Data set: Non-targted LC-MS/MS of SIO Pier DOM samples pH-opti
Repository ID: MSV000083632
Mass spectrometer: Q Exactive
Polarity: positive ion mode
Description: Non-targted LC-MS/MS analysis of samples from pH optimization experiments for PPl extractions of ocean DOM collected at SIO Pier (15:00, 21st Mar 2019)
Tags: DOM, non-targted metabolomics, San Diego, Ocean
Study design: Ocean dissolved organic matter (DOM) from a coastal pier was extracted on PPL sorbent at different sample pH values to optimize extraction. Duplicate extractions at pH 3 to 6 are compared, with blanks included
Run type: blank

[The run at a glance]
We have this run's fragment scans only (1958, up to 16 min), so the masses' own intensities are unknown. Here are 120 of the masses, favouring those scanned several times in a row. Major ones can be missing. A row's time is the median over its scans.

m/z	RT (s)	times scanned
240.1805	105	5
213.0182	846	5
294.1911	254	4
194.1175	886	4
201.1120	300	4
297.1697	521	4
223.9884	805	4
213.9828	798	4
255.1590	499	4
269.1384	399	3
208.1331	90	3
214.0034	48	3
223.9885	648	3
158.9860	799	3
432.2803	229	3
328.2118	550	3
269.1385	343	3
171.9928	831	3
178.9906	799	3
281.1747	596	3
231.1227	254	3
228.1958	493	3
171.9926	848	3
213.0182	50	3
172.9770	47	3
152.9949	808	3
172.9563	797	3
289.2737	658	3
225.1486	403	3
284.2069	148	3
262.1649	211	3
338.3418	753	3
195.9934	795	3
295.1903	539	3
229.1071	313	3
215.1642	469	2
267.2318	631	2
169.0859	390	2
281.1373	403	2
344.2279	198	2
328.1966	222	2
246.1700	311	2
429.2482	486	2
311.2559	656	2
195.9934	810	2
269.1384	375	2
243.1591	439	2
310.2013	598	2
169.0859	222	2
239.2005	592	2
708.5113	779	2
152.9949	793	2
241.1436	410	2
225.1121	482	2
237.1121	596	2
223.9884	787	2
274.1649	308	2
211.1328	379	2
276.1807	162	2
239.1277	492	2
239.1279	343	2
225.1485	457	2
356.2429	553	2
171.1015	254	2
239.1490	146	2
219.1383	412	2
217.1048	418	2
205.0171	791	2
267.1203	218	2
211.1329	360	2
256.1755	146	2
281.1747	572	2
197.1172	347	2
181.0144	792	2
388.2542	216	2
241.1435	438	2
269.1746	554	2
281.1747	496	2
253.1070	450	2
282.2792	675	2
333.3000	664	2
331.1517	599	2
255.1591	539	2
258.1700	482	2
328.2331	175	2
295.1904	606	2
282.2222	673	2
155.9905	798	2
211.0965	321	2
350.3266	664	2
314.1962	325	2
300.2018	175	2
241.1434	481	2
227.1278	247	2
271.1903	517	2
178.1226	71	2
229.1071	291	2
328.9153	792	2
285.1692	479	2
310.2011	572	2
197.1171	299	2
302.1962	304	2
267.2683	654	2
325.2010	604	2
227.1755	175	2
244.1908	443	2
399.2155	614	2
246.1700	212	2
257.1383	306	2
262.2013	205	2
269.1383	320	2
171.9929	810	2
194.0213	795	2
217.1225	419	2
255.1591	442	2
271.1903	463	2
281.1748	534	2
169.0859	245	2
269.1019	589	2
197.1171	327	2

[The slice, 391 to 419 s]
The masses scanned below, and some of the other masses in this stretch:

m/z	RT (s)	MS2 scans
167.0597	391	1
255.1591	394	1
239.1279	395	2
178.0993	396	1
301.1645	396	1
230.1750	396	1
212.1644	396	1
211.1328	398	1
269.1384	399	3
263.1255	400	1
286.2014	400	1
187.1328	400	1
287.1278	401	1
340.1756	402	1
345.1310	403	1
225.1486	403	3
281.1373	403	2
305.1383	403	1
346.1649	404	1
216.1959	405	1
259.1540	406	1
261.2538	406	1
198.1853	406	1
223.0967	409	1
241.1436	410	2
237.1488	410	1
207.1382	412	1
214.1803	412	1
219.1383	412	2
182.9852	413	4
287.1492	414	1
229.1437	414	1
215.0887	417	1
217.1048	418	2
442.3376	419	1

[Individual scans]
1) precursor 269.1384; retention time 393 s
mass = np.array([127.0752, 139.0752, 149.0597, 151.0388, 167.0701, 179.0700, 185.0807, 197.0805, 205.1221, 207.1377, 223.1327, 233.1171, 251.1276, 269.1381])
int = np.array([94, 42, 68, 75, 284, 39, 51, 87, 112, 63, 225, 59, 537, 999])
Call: Ion formula C14H21O5+; adduct and structure open.
Peak formulas, by exact mass: 127.0752 C7H11O2+ (loss of C7H10O3); 139.0752 C8H11O2+ (loss of C6H10O3); 149.0597 C9H9O2+ (loss of C5H12O3); 151.0388 C8H7O3+ (loss of C6H14O2); 167.0701 C9H11O3+ (loss of C5H10O2); 179.0700 C10H11O3+ (loss of C4H10O2); 185.0807 C9H13O4+ (loss of C5H8O); 197.0805 C10H13O4+ (loss of C4H8O); 205.1221 C13H17O2+ (loss of CH2O2 + H2O); 207.1377 C13H19O2+ (loss of CH2O3); 223.1327 C13H19O3+ (loss of CH2O2); 233.1171 C14H17O3+ (loss of 2 H2O); 251.1276 C14H19O4+ (loss of H2O); 269.1381 C14H21O5+ precursor

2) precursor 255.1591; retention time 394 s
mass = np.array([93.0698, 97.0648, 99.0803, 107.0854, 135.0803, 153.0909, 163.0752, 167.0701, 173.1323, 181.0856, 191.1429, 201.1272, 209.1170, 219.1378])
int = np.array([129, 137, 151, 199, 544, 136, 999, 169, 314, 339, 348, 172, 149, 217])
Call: Ion C14H23O4+, likely [M+H]+ of C14H22O4; structure open.
Peak formulas, by exact mass: 93.0698 C7H9+ (loss of C7H14O4); 97.0648 C6H9O+ (loss of C8H14O3); 99.0803 C6H11O+ (loss of C8H12O3); 107.0854 C8H11+ (loss of C6H12O4); 135.0803 C9H11O+ (loss of C5H12O3); 153.0909 C9H13O2+ (loss of C5H10O2); 167.0701 C9H11O3+ (loss of C5H12O); 173.1323 C13H17+; 181.0856 C10H13O3+ (loss of C4H10O); 191.1429 C13H19O+ (loss of CH2O2 + H2O); 201.1272 C14H17O+ (loss of 3 H2O); 209.1170 C12H17O3+ (loss of C2H6O); 219.1378 C14H19O2+ (loss of 2 H2O)
Ranked candidates for C14H22O4 [M+H]+: Merulinol A, CC1(C)CCC(=O)C2(C)OC3(O)CCC12CC3O: 6%; COC1=C(OC)C(O)C(CC=C(C)C)C(C)C1=O: 4%; something else: 90%

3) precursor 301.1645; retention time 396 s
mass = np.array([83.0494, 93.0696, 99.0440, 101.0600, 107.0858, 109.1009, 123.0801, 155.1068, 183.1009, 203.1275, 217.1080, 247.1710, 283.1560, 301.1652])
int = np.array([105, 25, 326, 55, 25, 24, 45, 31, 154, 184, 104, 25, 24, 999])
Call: Tentative composition C15H25O6+.
Peak formulas, by exact mass: 83.0494 C5H7O+; 93.0696 C7H9+; 99.0440 C5H7O2+; 101.0600 C5H9O2+; 107.0858 C8H11+ (loss of C7H14O6); 109.1009 C8H13+ (loss of C7H12O6); 123.0801 C8H11O+ (loss of C7H14O5); 155.1068 C9H15O2+ (loss of C6H10O4); 183.1009 C10H15O3+ (loss of C5H10O3); 203.1275 C10H19O4+ (loss of C5H6O2); 301.1652 C15H25O6+ precursor

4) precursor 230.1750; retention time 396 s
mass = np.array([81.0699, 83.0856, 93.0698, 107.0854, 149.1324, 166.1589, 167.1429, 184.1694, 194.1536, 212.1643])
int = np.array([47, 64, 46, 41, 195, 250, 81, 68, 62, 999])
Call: Ion C12H24NO3+, likely [M+H]+ of C12H23NO3; structure open.
Peak formulas, by exact mass: 81.0699 C6H9+ (loss of C6H15NO3); 83.0856 C6H11+ (loss of C6H13NO3); 93.0698 C7H9+; 107.0854 C8H11+; 149.1324 C11H17+; 166.1589 C11H20N+ (loss of CH2O2 + H2O); 167.1429 C11H19O+ (loss of CH5NO2); 184.1694 C11H22NO+ (loss of CH2O2); 194.1536 C12H20NO+ (loss of 2 H2O); 212.1643 C12H22NO2+ (loss of H2O)
Ranked candidates for C12H23NO3 [M+H]+: 12-amino-12-oxododecanoic acid, NC(=O)CCCCCCCCCCC(=O)O (in silico): 21%; something else: 79%

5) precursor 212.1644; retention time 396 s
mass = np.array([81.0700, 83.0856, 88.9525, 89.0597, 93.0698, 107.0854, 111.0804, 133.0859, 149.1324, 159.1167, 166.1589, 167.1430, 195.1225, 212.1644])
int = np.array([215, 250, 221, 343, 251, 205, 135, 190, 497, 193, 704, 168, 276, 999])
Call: Appears at about the same time as scan 4, and the two masses fit one molecule, C12H23NO3, as [M+H]+ there and [M+H-H2O]+ here. So this ion is probably C12H22NO2+.
Peak formulas, by exact mass: 81.0700 C6H9+ (loss of C6H13NO2); 83.0856 C6H11+ (loss of C6H11NO2); 93.0698 C7H9+ (loss of C5H13NO2); 107.0854 C8H11+ (loss of C4H11NO2); 111.0804 C7H11O+ (loss of C5H11NO); 149.1324 C11H17+ (loss of CH5NO2); 159.1167 C12H15+ (loss of 2 H2O + NH3); 166.1589 C11H20N+ (loss of CH2O2); 167.1430 C11H19O+ (loss of CH3NO); 212.1644 C12H22NO2+ precursor
Ranked candidates: azacyclotridecane-2,13-dione, O=C1CCCCCCCCCCC(=O)N1 as [M+H]+: 16%; 12-amino-12-oxododecanoic acid, NC(=O)CCCCCCCCCCC(=O)O as [M+H-H2O]+ (in silico): 9%; something else: 75%

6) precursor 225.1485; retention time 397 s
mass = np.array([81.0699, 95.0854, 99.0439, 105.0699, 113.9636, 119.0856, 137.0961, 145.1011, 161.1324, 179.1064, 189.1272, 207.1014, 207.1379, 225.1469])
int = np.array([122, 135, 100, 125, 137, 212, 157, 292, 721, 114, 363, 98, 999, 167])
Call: Ion C13H21O3+, likely [M+H]+ of C13H20O3; structure open.
Peak formulas, by exact mass: 81.0699 C6H9+ (loss of C7H12O3); 95.0854 C7H11+ (loss of C6H10O3); 99.0439 C5H7O2+ (loss of C8H14O); 105.0699 C8H9+ (loss of C5H12O3); 119.0856 C9H11+ (loss of C4H10O3); 137.0961 C9H13O+ (loss of C4H8O2); 145.1011 C11H13+; 161.1324 C12H17+ (loss of CH2O2 + H2O); 179.1064 C11H15O2+ (loss of C2H6O); 189.1272 C13H17O+ (loss of 2 H2O); 207.1379 C13H19O2+ (loss of H2O); 225.1469 C13H21O3+ precursor

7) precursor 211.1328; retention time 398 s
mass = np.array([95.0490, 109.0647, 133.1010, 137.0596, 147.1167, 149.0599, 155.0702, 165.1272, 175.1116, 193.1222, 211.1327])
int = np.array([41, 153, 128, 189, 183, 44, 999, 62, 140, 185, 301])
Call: Ion C12H19O3+, likely [M+H]+ of C12H18O3; structure open.
Peak formulas, by exact mass: 95.0490 C6H7O+ (loss of C6H12O2); 109.0647 C7H9O+ (loss of C5H10O2); 133.1010 C10H13+ (loss of C2H6O3); 137.0596 C8H9O2+ (loss of C4H10O); 147.1167 C11H15+ (loss of CH2O2 + H2O); 149.0599 C9H9O2+; 155.0702 C8H11O3+ (loss of C4H8); 165.1272 C11H17O+ (loss of CH2O2); 175.1116 C12H15O+ (loss of 2 H2O); 193.1222 C12H17O2+ (loss of H2O); 211.1327 C12H19O3+ precursor

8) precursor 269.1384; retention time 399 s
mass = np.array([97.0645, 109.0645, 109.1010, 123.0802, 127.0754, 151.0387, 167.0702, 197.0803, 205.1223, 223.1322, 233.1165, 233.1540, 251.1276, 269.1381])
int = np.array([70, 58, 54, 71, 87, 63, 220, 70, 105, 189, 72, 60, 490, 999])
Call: Ion formula C14H21O5+; adduct and structure open.
Peak formulas, by exact mass: 97.0645 C6H9O+ (loss of C8H12O4); 109.0645 C7H9O+ (loss of C7H12O4); 109.1010 C8H13+ (loss of C6H8O5); 123.0802 C8H11O+ (loss of C6H10O4); 127.0754 C7H11O2+ (loss of C7H10O3); 151.0387 C8H7O3+ (loss of C6H14O2); 167.0702 C9H11O3+ (loss of C5H10O2); 197.0803 C10H13O4+ (loss of C4H8O); 205.1223 C13H17O2+ (loss of CH2O2 + H2O); 223.1322 C13H19O3+ (loss of CH2O2); 233.1165 C14H17O3+ (loss of 2 H2O); 251.1276 C14H19O4+ (loss of H2O); 269.1381 C14H21O5+ precursor

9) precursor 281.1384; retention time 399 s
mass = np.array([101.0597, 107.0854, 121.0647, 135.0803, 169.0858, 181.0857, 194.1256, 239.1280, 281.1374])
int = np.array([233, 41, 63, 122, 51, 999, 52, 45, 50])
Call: Tentative composition C15H21O5+. The call may need more than this one scan.
Peak formulas, by exact mass: 101.0597 C5H9O2+ (loss of C10H12O3); 107.0854 C8H11+ (loss of C7H10O5); 121.0647 C8H9O+ (loss of C7H12O4); 135.0803 C9H11O+ (loss of C6H10O4); 169.0858 C9H13O3+ (loss of C6H8O2); 181.0857 C10H13O3+ (loss of C5H8O2); 239.1280 C13H19O4+ (loss of C2H2O); 281.1374 C15H21O5+ precursor

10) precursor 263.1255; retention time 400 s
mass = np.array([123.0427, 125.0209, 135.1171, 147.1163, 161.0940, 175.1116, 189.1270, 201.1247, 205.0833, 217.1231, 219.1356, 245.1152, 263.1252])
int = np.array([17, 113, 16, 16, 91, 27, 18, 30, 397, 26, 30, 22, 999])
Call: Ion C13H20NaO4+, likely [M+Na]+ of C13H20O4; structure open.
Peak formulas, by exact mass: 125.0209 C4H6NaO3+ (loss of C9H14O); 135.1171 C10H15+ (loss of C3H5NaO4); 147.1163 C11H15+ (loss of C2H5NaO4); 161.0940 C9H14NaO+ (loss of C4H6O3); 175.1116 C12H15O+; 189.1270 C13H17O+; 201.1247 C12H18NaO+ (loss of CH2O3); 205.0833 C10H14NaO3+ (loss of C3H6O); 219.1356 C12H20NaO2+ (loss of CO2); 245.1152 C13H18NaO3+ (loss of H2O); 263.1252 C13H20NaO4+ precursor

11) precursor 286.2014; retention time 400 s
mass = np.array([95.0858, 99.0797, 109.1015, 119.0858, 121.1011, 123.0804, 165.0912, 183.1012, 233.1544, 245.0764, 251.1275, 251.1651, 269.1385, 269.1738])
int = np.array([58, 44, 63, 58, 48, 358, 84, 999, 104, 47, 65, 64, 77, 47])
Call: Ion C15H28NO4+, likely [M+NH4]+ of C15H24O4; structure open.
Peak formulas, by exact mass: 95.0858 C7H11+ (loss of C8H17NO4); 99.0797 C6H11O+ (loss of C9H17NO3); 109.1015 C8H13+ (loss of C7H15NO4); 119.0858 C9H11+; 121.1011 C9H13+ (loss of C6H15NO4); 123.0804 C8H11O+ (loss of C7H17NO3); 183.1012 C10H15O3+ (loss of C5H13NO); 233.1544 C15H21O2+ (loss of 2 H2O + NH3); 269.1738 C15H25O4+ (loss of NH3)

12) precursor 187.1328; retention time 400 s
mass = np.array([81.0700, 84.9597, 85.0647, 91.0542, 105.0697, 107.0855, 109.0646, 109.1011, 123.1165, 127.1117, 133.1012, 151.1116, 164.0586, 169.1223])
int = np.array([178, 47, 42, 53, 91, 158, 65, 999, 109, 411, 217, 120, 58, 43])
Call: Ion C10H19O3+, likely [M+H]+ of C10H18O3; structure open.
Peak formulas, by exact mass: 81.0700 C6H9+ (loss of C4H10O3); 85.0647 C5H9O+ (loss of C5H10O2); 91.0542 C7H7+; 105.0697 C8H9+; 107.0855 C8H11+; 109.0646 C7H9O+; 109.1011 C8H13+ (loss of C2H6O3); 123.1165 C9H15+ (loss of CH2O2 + H2O); 127.1117 C8H15O+ (loss of C2H4O2); 133.1012 C10H13+ (loss of 3 H2O); 151.1116 C10H15O+ (loss of 2 H2O); 169.1223 C10H17O2+ (loss of H2O)

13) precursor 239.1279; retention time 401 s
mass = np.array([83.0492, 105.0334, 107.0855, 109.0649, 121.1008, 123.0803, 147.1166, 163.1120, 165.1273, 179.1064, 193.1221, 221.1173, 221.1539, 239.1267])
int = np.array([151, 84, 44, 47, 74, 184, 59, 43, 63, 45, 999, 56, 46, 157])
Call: Ion C13H19O4+, likely [M+H]+ of C13H18O4; structure open.
Peak formulas, by exact mass: 83.0492 C5H7O+ (loss of C8H12O3); 105.0334 C7H5O+ (loss of C6H14O3); 107.0855 C8H11+ (loss of C5H8O4); 109.0649 C7H9O+ (loss of C6H10O3); 121.1008 C9H13+ (loss of C4H6O4); 123.0803 C8H11O+ (loss of C5H8O3); 147.1166 C11H15+ (loss of C2H4O4); 163.1120 C11H15O+ (loss of C2H4O3); 165.1273 C11H17O+ (loss of C2H2O3); 179.1064 C11H15O2+ (loss of C2H4O2); 193.1221 C12H17O2+ (loss of CH2O2); 221.1173 C13H17O3+ (loss of H2O); 239.1267 C13H19O4+ precursor
Ranked candidates for C13H18O4 [M+H]+: CCC(=O)C1=C(O)C(C)(C)C(=O)C(C)(C)C1=O: 6%; CCCC(=O)C1=C(O)C(C)=C(O)C(C)(C)C1=O: 4%; something else: 90%

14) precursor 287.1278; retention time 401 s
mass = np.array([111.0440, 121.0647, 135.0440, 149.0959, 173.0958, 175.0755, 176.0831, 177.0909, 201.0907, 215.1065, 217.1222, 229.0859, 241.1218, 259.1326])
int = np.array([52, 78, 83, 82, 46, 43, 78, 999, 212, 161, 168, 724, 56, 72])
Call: Ion formula C17H19O4+; adduct and structure open.
Peak formulas, by exact mass: 111.0440 C6H7O2+ (loss of C11H12O2); 121.0647 C8H9O+ (loss of C9H10O3); 135.0440 C8H7O2+ (loss of C9H12O2); 149.0959 C10H13O+ (loss of C7H6O3); 173.0958 C12H13O+ (loss of C5H6O3); 175.0755 C11H11O2+ (loss of C6H8O2); 177.0909 C11H13O2+ (loss of C6H6O2); 201.0907 C13H13O2+ (loss of C4H6O2); 215.1065 C14H15O2+ (loss of C3H4O2); 217.1222 C14H17O2+ (loss of C3H2O2); 229.0859 C14H13O3+ (loss of C3H6O); 241.1218 C16H17O2+ (loss of CH2O2); 259.1326 C16H19O3+ (loss of CO)

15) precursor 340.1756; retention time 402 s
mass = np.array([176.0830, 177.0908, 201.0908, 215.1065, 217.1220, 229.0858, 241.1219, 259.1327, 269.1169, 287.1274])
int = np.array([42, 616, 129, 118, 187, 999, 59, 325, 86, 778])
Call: Ion C17H26NO6+, likely [M+NH4]+ of C17H22O6; structure open.
Peak formulas, by exact mass: 177.0908 C11H13O2+ (loss of C6H13NO4); 215.1065 C14H15O2+; 217.1220 C14H17O2+ (loss of C3H9NO4); 229.0858 C14H13O3+; 241.1219 C16H17O2+; 259.1327 C16H19O3+; 269.1169 C17H17O3+; 287.1274 C17H19O4+ (loss of 2 H2O + NH3)

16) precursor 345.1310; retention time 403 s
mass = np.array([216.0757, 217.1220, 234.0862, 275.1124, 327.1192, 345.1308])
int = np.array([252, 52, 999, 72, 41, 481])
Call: Comes out with scan 15, and the two masses fit one molecule, C17H22O6, as [M+NH4]+ there and [M+Na]+ here. So this ion is probably C17H22NaO6+.
Peak formulas, by exact mass: 216.0757 C11H13NaO3+•; 217.1220 C14H17O2+ (loss of C3H5NaO4); 234.0862 C11H15NaO4+•; 327.1192 C17H20NaO5+ (loss of H2O); 345.1308 C17H22NaO6+ precursor

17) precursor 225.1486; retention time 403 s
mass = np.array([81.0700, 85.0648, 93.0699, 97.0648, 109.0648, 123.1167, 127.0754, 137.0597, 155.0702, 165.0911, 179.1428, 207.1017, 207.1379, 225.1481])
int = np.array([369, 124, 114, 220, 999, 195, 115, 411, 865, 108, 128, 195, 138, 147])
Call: Ion formula C13H21O3+; adduct and structure open.
Peak formulas, by exact mass: 81.0700 C6H9+ (loss of C7H12O3); 85.0648 C5H9O+ (loss of C8H12O2); 93.0699 C7H9+ (loss of C6H12O3); 97.0648 C6H9O+ (loss of C7H12O2); 109.0648 C7H9O+ (loss of C6H12O2); 123.1167 C9H15+ (loss of C4H6O3); 127.0754 C7H11O2+ (loss of C6H10O); 137.0597 C8H9O2+ (loss of C5H12O); 155.0702 C8H11O3+ (loss of C5H10); 165.0911 C10H13O2+ (loss of C3H8O); 179.1428 C12H19O+ (loss of CH2O2); 207.1379 C13H19O2+ (loss of H2O); 225.1481 C13H21O3+ precursor

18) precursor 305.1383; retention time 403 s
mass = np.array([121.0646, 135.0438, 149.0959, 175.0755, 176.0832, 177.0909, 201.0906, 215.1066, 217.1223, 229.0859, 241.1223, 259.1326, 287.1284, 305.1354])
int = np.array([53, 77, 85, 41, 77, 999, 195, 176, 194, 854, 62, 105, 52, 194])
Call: Elutes with scan 15, and together they fit one molecule, C17H22O6, as [M+NH4]+ there and [M+H-H2O]+ here. So this ion is probably C17H21O5+.
Peak formulas, by exact mass: 121.0646 C8H9O+ (loss of C9H12O4); 135.0438 C8H7O2+ (loss of C9H14O3); 149.0959 C10H13O+ (loss of C7H8O4); 175.0755 C11H11O2+ (loss of C6H10O3); 177.0909 C11H13O2+ (loss of C6H8O3); 201.0906 C13H13O2+ (loss of C4H8O3); 215.1066 C14H15O2+ (loss of C3H6O3); 217.1223 C14H17O2+ (loss of C3H4O3); 229.0859 C14H13O3+ (loss of C3H8O2); 241.1223 C16H17O2+ (loss of CH2O2 + H2O); 259.1326 C16H19O3+ (loss of CH2O2); 287.1284 C17H19O4+ (loss of H2O); 305.1354 C17H21O5+ precursor

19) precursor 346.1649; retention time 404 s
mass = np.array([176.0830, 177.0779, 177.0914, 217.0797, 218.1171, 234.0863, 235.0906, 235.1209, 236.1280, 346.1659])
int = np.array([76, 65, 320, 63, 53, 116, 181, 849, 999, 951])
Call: Ion formula C19H24NO5+; adduct and structure open. This ion alone may not settle the call.
Peak formulas, by exact mass: 177.0914 C11H13O2+ (loss of C8H11NO3); 218.1171 C13H16NO2+ (loss of C6H8O3); 235.1209 C13H17NO3+•; 236.1280 C13H18NO3+ (loss of C6H6O2); 346.1659 C19H24NO5+ precursor

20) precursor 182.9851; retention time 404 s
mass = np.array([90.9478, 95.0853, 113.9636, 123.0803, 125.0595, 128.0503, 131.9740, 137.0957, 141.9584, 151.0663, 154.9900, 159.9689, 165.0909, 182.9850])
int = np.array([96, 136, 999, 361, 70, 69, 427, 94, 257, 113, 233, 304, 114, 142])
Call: Losses from the precursor: CO to 154.9900.

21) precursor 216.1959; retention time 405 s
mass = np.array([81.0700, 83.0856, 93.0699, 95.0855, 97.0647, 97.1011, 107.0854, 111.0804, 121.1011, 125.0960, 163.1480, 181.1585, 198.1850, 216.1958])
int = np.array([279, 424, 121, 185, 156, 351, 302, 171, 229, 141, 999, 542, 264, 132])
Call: Ion formula C12H26NO2+; adduct and structure open.
Peak formulas, by exact mass: 81.0700 C6H9+; 83.0856 C6H11+ (loss of C6H15NO2); 93.0699 C7H9+; 95.0855 C7H11+; 97.0647 C6H9O+; 97.1011 C7H13+ (loss of C5H13NO2); 107.0854 C8H11+; 111.0804 C7H11O+; 121.1011 C9H13+; 163.1480 C12H19+ (loss of 2 H2O + NH3); 181.1585 C12H21O+ (loss of H2O + NH3); 198.1850 C12H24NO+ (loss of H2O); 216.1958 C12H26NO2+ precursor

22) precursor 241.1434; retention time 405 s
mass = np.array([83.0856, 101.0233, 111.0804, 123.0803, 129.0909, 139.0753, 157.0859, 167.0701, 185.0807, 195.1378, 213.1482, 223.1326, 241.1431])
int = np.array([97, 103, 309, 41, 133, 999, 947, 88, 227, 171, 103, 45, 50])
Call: Ion formula C13H21O4+; adduct and structure open.
Peak formulas, by exact mass: 83.0856 C6H11+ (loss of C7H10O4); 101.0233 C4H5O3+ (loss of C9H16O); 111.0804 C7H11O+ (loss of C6H10O3); 123.0803 C8H11O+ (loss of C5H10O3); 129.0909 C7H13O2+ (loss of C6H8O2); 139.0753 C8H11O2+ (loss of C5H10O2); 157.0859 C8H13O3+ (loss of C5H8O); 167.0701 C9H11O3+ (loss of C4H10O); 185.0807 C9H13O4+ (loss of C4H8); 195.1378 C12H19O2+ (loss of CH2O2); 213.1482 C12H21O3+ (loss of CO); 223.1326 C13H19O3+ (loss of H2O); 241.1431 C13H21O4+ precursor

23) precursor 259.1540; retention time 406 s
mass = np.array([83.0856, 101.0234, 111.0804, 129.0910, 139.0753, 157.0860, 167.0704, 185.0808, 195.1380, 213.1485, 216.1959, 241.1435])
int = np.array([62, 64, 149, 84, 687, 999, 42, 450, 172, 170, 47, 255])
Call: Ion C13H23O5+, likely [M+H]+ of C13H22O5; structure open.
Peak formulas, by exact mass: 83.0856 C6H11+ (loss of C7H12O5); 101.0234 C4H5O3+ (loss of C9H18O2); 111.0804 C7H11O+ (loss of C6H12O4); 129.0910 C7H13O2+ (loss of C6H10O3); 139.0753 C8H11O2+ (loss of C5H12O3); 157.0860 C8H13O3+ (loss of C5H10O2); 185.0808 C9H13O4+ (loss of C4H10O); 195.1380 C12H19O2+ (loss of CH2O2 + H2O); 213.1485 C12H21O3+ (loss of CH2O2); 241.1435 C13H21O4+ (loss of H2O)

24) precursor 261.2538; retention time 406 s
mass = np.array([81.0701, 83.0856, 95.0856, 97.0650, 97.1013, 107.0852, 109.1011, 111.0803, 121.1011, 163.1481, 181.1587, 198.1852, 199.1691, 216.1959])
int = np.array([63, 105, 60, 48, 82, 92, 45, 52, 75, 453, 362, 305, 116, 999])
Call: Tentative composition C14H33N2O2+.
Peak formulas, by exact mass: 81.0701 C6H9+; 83.0856 C6H11+; 95.0856 C7H11+; 97.0650 C6H9O+; 97.1013 C7H13+; 107.0852 C8H11+; 109.1011 C8H13+; 111.0803 C7H11O+; 121.1011 C9H13+; 198.1852 C12H24NO+; 216.1959 C12H26NO2+ (loss of C2H7N)

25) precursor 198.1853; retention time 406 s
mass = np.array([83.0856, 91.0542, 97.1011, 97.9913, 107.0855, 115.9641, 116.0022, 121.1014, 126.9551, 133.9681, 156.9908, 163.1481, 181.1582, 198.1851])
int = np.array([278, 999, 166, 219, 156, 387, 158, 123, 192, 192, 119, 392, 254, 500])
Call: Ion formula C12H24NO+; adduct and structure open.
Peak formulas, by exact mass: 83.0856 C6H11+ (loss of C6H13NO); 91.0542 C7H7+; 97.1011 C7H13+ (loss of C5H11NO); 107.0855 C8H11+; 121.1014 C9H13+; 163.1481 C12H19+ (loss of H2O + NH3); 181.1582 C12H21O+ (loss of NH3); 198.1851 C12H24NO+ precursor

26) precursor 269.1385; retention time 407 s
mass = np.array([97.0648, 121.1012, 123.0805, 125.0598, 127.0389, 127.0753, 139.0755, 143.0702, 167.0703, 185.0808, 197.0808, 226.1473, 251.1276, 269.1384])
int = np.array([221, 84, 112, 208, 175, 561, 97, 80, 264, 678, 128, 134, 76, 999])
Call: Ion formula C14H21O5+; adduct and structure open.
Peak formulas, by exact mass: 97.0648 C6H9O+ (loss of C8H12O4); 121.1012 C9H13+ (loss of C5H8O5); 123.0805 C8H11O+ (loss of C6H10O4); 125.0598 C7H9O2+ (loss of C7H12O3); 127.0389 C6H7O3+ (loss of C8H14O2); 127.0753 C7H11O2+ (loss of C7H10O3); 139.0755 C8H11O2+ (loss of C6H10O3); 143.0702 C7H11O3+ (loss of C7H10O2); 167.0703 C9H11O3+ (loss of C5H10O2); 185.0808 C9H13O4+ (loss of C5H8O); 197.0808 C10H13O4+ (loss of C4H8O); 251.1276 C14H19O4+ (loss of H2O); 269.1384 C14H21O5+ precursor

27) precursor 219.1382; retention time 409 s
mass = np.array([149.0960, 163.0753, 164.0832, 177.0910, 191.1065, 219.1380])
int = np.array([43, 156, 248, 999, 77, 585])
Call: Ion formula C14H19O2+; adduct and structure open.
Peak formulas, by exact mass: 149.0960 C10H13O+ (loss of C4H6O); 163.0753 C10H11O2+ (loss of C4H8); 164.0832 C10H12O2+•; 177.0910 C11H13O2+ (loss of C3H6); 191.1065 C12H15O2+ (loss of C2H4); 219.1380 C14H19O2+ precursor

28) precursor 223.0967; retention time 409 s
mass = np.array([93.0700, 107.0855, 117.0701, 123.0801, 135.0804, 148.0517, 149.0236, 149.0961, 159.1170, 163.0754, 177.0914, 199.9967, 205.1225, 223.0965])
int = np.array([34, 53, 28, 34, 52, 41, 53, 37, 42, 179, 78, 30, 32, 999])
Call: Ion C12H15O4+, likely [M+H]+ of C12H14O4; structure open.
Peak formulas, by exact mass: 93.0700 C7H9+ (loss of C5H6O4); 107.0855 C8H11+ (loss of C4H4O4); 117.0701 C9H9+ (loss of C3H6O4); 123.0801 C8H11O+ (loss of C4H4O3); 135.0804 C9H11O+ (loss of C3H4O3); 148.0517 C9H8O2+•; 149.0236 C8H5O3+ (loss of C4H10O); 149.0961 C10H13O+ (loss of C2H2O3); 163.0754 C10H11O2+ (loss of C2H4O2); 177.0914 C11H13O2+ (loss of CH2O2); 223.0965 C12H15O4+ precursor

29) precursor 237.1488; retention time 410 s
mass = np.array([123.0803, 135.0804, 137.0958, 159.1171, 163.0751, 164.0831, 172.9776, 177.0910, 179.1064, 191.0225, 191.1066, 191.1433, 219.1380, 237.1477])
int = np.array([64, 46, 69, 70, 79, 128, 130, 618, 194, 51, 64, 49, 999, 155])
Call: Ion formula C14H21O3+; adduct and structure open.
Peak formulas, by exact mass: 123.0803 C8H11O+ (loss of C6H10O2); 135.0804 C9H11O+ (loss of C5H10O2); 137.0958 C9H13O+ (loss of C5H8O2); 159.1171 C12H15+ (loss of C2H6O3); 163.0751 C10H11O2+ (loss of C4H10O); 164.0831 C10H12O2+•; 177.0910 C11H13O2+ (loss of C3H8O); 179.1064 C11H15O2+ (loss of C3H6O); 191.1066 C12H15O2+ (loss of C2H6O); 191.1433 C13H19O+ (loss of CH2O2); 219.1380 C14H19O2+ (loss of H2O); 237.1477 C14H21O3+ precursor

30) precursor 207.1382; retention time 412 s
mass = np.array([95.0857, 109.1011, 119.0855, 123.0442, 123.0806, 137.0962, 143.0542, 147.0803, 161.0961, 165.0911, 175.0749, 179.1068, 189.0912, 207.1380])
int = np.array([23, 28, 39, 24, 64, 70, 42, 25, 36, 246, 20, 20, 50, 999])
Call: Ion formula C13H19O2+; adduct and structure open.
Peak formulas, by exact mass: 95.0857 C7H11+ (loss of C6H8O2); 109.1011 C8H13+ (loss of C5H6O2); 119.0855 C9H11+ (loss of C4H8O2); 123.0442 C7H7O2+ (loss of C6H12); 123.0806 C8H11O+ (loss of C5H8O); 137.0962 C9H13O+ (loss of C4H6O); 147.0803 C10H11O+ (loss of C3H8O); 161.0961 C11H13O+ (loss of C2H6O); 165.0911 C10H13O2+ (loss of C3H6); 179.1068 C11H15O2+ (loss of C2H4); 207.1380 C13H19O2+ precursor

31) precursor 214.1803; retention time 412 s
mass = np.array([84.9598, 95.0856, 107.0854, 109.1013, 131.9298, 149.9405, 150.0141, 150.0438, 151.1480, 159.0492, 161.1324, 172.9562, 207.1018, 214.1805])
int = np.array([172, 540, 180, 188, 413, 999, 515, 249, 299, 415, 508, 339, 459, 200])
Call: Tentative composition C12H24NO2+. Some main peaks are unassigned, so the spectrum may be mixed.

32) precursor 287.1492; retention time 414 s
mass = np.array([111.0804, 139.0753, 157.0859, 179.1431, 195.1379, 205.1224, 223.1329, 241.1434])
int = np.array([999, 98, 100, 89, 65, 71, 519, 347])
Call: Ion C14H23O6+, likely [M+H]+ of C14H22O6; structure open.
Peak formulas, by exact mass: 111.0804 C7H11O+ (loss of C7H12O5); 139.0753 C8H11O2+ (loss of C6H12O4); 157.0859 C8H13O3+ (loss of C6H10O3); 179.1431 C12H19O+ (loss of C2H4O5); 195.1379 C12H19O2+ (loss of C2H4O4); 205.1224 C13H17O2+; 223.1329 C13H19O3+ (loss of CH2O2 + H2O); 241.1434 C13H21O4+ (loss of CH2O2)

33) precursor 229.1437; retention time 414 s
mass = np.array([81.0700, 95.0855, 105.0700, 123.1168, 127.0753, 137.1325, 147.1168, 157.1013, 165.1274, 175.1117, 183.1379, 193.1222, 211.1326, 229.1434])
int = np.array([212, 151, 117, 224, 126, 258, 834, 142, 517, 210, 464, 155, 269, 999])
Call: Tentative: FA 12:2;O2 (C12H20O4, [M+H]+). The places of the oxygens and of any double bond are not determined.
Peak formulas, by exact mass: 81.0700 C6H9+ (loss of C6H12O4); 95.0855 C7H11+ (loss of C5H10O4); 105.0700 C8H9+; 123.1168 C9H15+ (loss of C3H6O4); 127.0753 C7H11O2+ (loss of C5H10O2); 137.1325 C10H17+ (loss of C2H4O4); 147.1168 C11H15+; 157.1013 C12H13+; 165.1274 C11H17O+ (loss of CH2O2 + H2O); 175.1117 C12H15O+ (loss of 3 H2O); 183.1379 C11H19O2+ (loss of CH2O2); 193.1222 C12H17O2+ (loss of 2 H2O); 229.1434 C12H21O4+ precursor

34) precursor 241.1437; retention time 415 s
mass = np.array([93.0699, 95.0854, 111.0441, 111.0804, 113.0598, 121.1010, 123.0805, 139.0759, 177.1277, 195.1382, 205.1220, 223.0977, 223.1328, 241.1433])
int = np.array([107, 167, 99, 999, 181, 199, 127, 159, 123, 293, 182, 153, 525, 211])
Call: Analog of 2-((1S)-1-Hydroxypentyl)-4-methoxy-2,3-dihydropyran-6-one (CCCCC(O)C1CC(OC)=CC(=O)O1); mass difference +26.0157, +C2H2. Ion C13H21O4+, neutral C13H20O4. Treat the relationship as a lead only.
Peak formulas, by exact mass: 93.0699 C7H9+ (loss of C6H12O4); 95.0854 C7H11+ (loss of C6H10O4); 111.0441 C6H7O2+ (loss of C7H14O2); 111.0804 C7H11O+ (loss of C6H10O3); 113.0598 C6H9O2+ (loss of C7H12O2); 121.1010 C9H13+ (loss of C4H8O4); 123.0805 C8H11O+ (loss of C5H10O3); 139.0759 C8H11O2+ (loss of C5H10O2); 177.1277 C12H17O+ (loss of CH2O2 + H2O); 195.1382 C12H19O2+ (loss of CH2O2); 205.1220 C13H17O2+ (loss of 2 H2O); 223.1328 C13H19O3+ (loss of H2O); 241.1433 C13H21O4+ precursor

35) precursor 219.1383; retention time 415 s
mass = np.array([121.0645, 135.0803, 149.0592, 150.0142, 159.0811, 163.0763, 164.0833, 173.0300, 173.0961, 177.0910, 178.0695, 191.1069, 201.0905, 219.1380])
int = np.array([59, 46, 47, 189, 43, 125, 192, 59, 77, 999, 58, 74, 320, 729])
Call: Ion formula C14H19O2+; adduct and structure open.
Peak formulas, by exact mass: 121.0645 C8H9O+ (loss of C6H10O); 135.0803 C9H11O+ (loss of C5H8O); 149.0592 C9H9O2+ (loss of C5H10); 159.0811 C11H11O+ (loss of C3H8O); 164.0833 C10H12O2+•; 173.0961 C12H13O+ (loss of C2H6O); 177.0910 C11H13O2+ (loss of C3H6); 191.1069 C12H15O2+ (loss of C2H4); 219.1380 C14H19O2+ precursor
Ranked candidates for C14H18O2 [M+H]+: 2,2,7,7-tetramethyl-3,6-dihydrofuro[3,2-g][1]benzofuran, CC1(C)Cc2ccc3c(c2O1)OC(C)(C)C3: 9%; 3,8-dimethyl-2,3,4,7,8,9-hexahydropyrano[2,3-g]chromene, CC1COc2cc3c(cc2C1)OCC(C)C3: 5%; 2,2-dimethyl-7-(2-methylprop-2-enoxy)-3H-1-benzofuran, C=C(C)COc1cccc2c1OC(C)(C)C2: 4%; something else: 82%

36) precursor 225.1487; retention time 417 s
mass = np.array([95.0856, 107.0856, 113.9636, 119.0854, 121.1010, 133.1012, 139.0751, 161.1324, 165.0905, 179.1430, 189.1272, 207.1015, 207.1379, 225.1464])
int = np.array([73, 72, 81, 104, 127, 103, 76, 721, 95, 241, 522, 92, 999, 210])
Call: Ion C13H21O3+, likely [M+H]+ of C13H20O3; structure open.
Peak formulas, by exact mass: 95.0856 C7H11+ (loss of C6H10O3); 107.0856 C8H11+ (loss of C5H10O3); 119.0854 C9H11+ (loss of C4H10O3); 121.1010 C9H13+ (loss of C4H8O3); 133.1012 C10H13+ (loss of C3H8O3); 139.0751 C8H11O2+ (loss of C5H10O); 161.1324 C12H17+ (loss of CH2O2 + H2O); 165.0905 C10H13O2+ (loss of C3H8O); 179.1430 C12H19O+ (loss of CH2O2); 189.1272 C13H17O+ (loss of 2 H2O); 207.1379 C13H19O2+ (loss of H2O); 225.1464 C13H21O3+ precursor

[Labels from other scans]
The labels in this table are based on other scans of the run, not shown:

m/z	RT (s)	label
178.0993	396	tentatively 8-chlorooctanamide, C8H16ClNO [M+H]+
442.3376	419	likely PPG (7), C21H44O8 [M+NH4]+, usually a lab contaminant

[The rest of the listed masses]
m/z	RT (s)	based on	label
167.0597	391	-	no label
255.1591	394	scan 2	probably C14H22O4 [M+H]+
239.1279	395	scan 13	probably C13H18O4 [M+H]+
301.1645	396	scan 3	tentatively C15H25O6+
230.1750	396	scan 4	probably C12H23NO3 [M+H]+
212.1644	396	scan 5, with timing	probably [M+H-H2O]+ of the molecule that gives 230.1750 (C12H23NO3)
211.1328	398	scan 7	probably C12H18O3 [M+H]+
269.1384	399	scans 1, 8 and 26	C14H21O5+
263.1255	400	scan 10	probably C13H20O4 [M+Na]+
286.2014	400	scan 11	probably C15H24O4 [M+NH4]+
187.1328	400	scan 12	probably C10H18O3 [M+H]+
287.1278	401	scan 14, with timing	probably [M+H-H2O]+ of the molecule that gives 305.1383 (C17H20O5)
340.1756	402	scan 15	probably C17H22O6 [M+NH4]+
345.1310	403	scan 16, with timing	probably [M+Na]+ of the molecule that gives 340.1756 (C17H22O6)
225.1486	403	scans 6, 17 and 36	probably C13H20O3 [M+H]+
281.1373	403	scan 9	tentatively C15H21O5+
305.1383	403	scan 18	probably C17H20O5 [M+H]+
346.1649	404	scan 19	probably C19H24NO5+
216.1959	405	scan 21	C12H26NO2+
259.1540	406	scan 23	probably C13H22O5 [M+H]+
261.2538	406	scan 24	tentatively C14H33N2O2+
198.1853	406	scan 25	C12H24NO+
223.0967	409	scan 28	probably C12H14O4 [M+H]+
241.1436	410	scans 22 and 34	C13H21O4+
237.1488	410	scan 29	C14H21O3+
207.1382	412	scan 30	C13H19O2+
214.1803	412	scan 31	tentatively C12H24NO2+ (the spectrum may be mixed)
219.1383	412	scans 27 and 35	C14H19O2+
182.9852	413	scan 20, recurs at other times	no label (perhaps background, or a peak's tail)
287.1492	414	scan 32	probably C14H22O6 [M+H]+
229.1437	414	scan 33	tentatively FA 12:2;O2 or an isomer, C12H20O4 [M+H]+
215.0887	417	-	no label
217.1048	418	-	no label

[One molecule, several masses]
- At 396 s, 2 masses probably come from one molecule, C12H23NO3: 230.1750 [M+H]+ and 212.1644 [M+H-H2O]+.
- At 402 s, 2 masses probably come from one molecule, C17H22O6: 340.1756 [M+NH4]+ and 345.1310 [M+Na]+.
- At 403 s, 2 masses probably come from one molecule, C17H20O5: 305.1383 [M+H]+ and 287.1278 [M+H-H2O]+.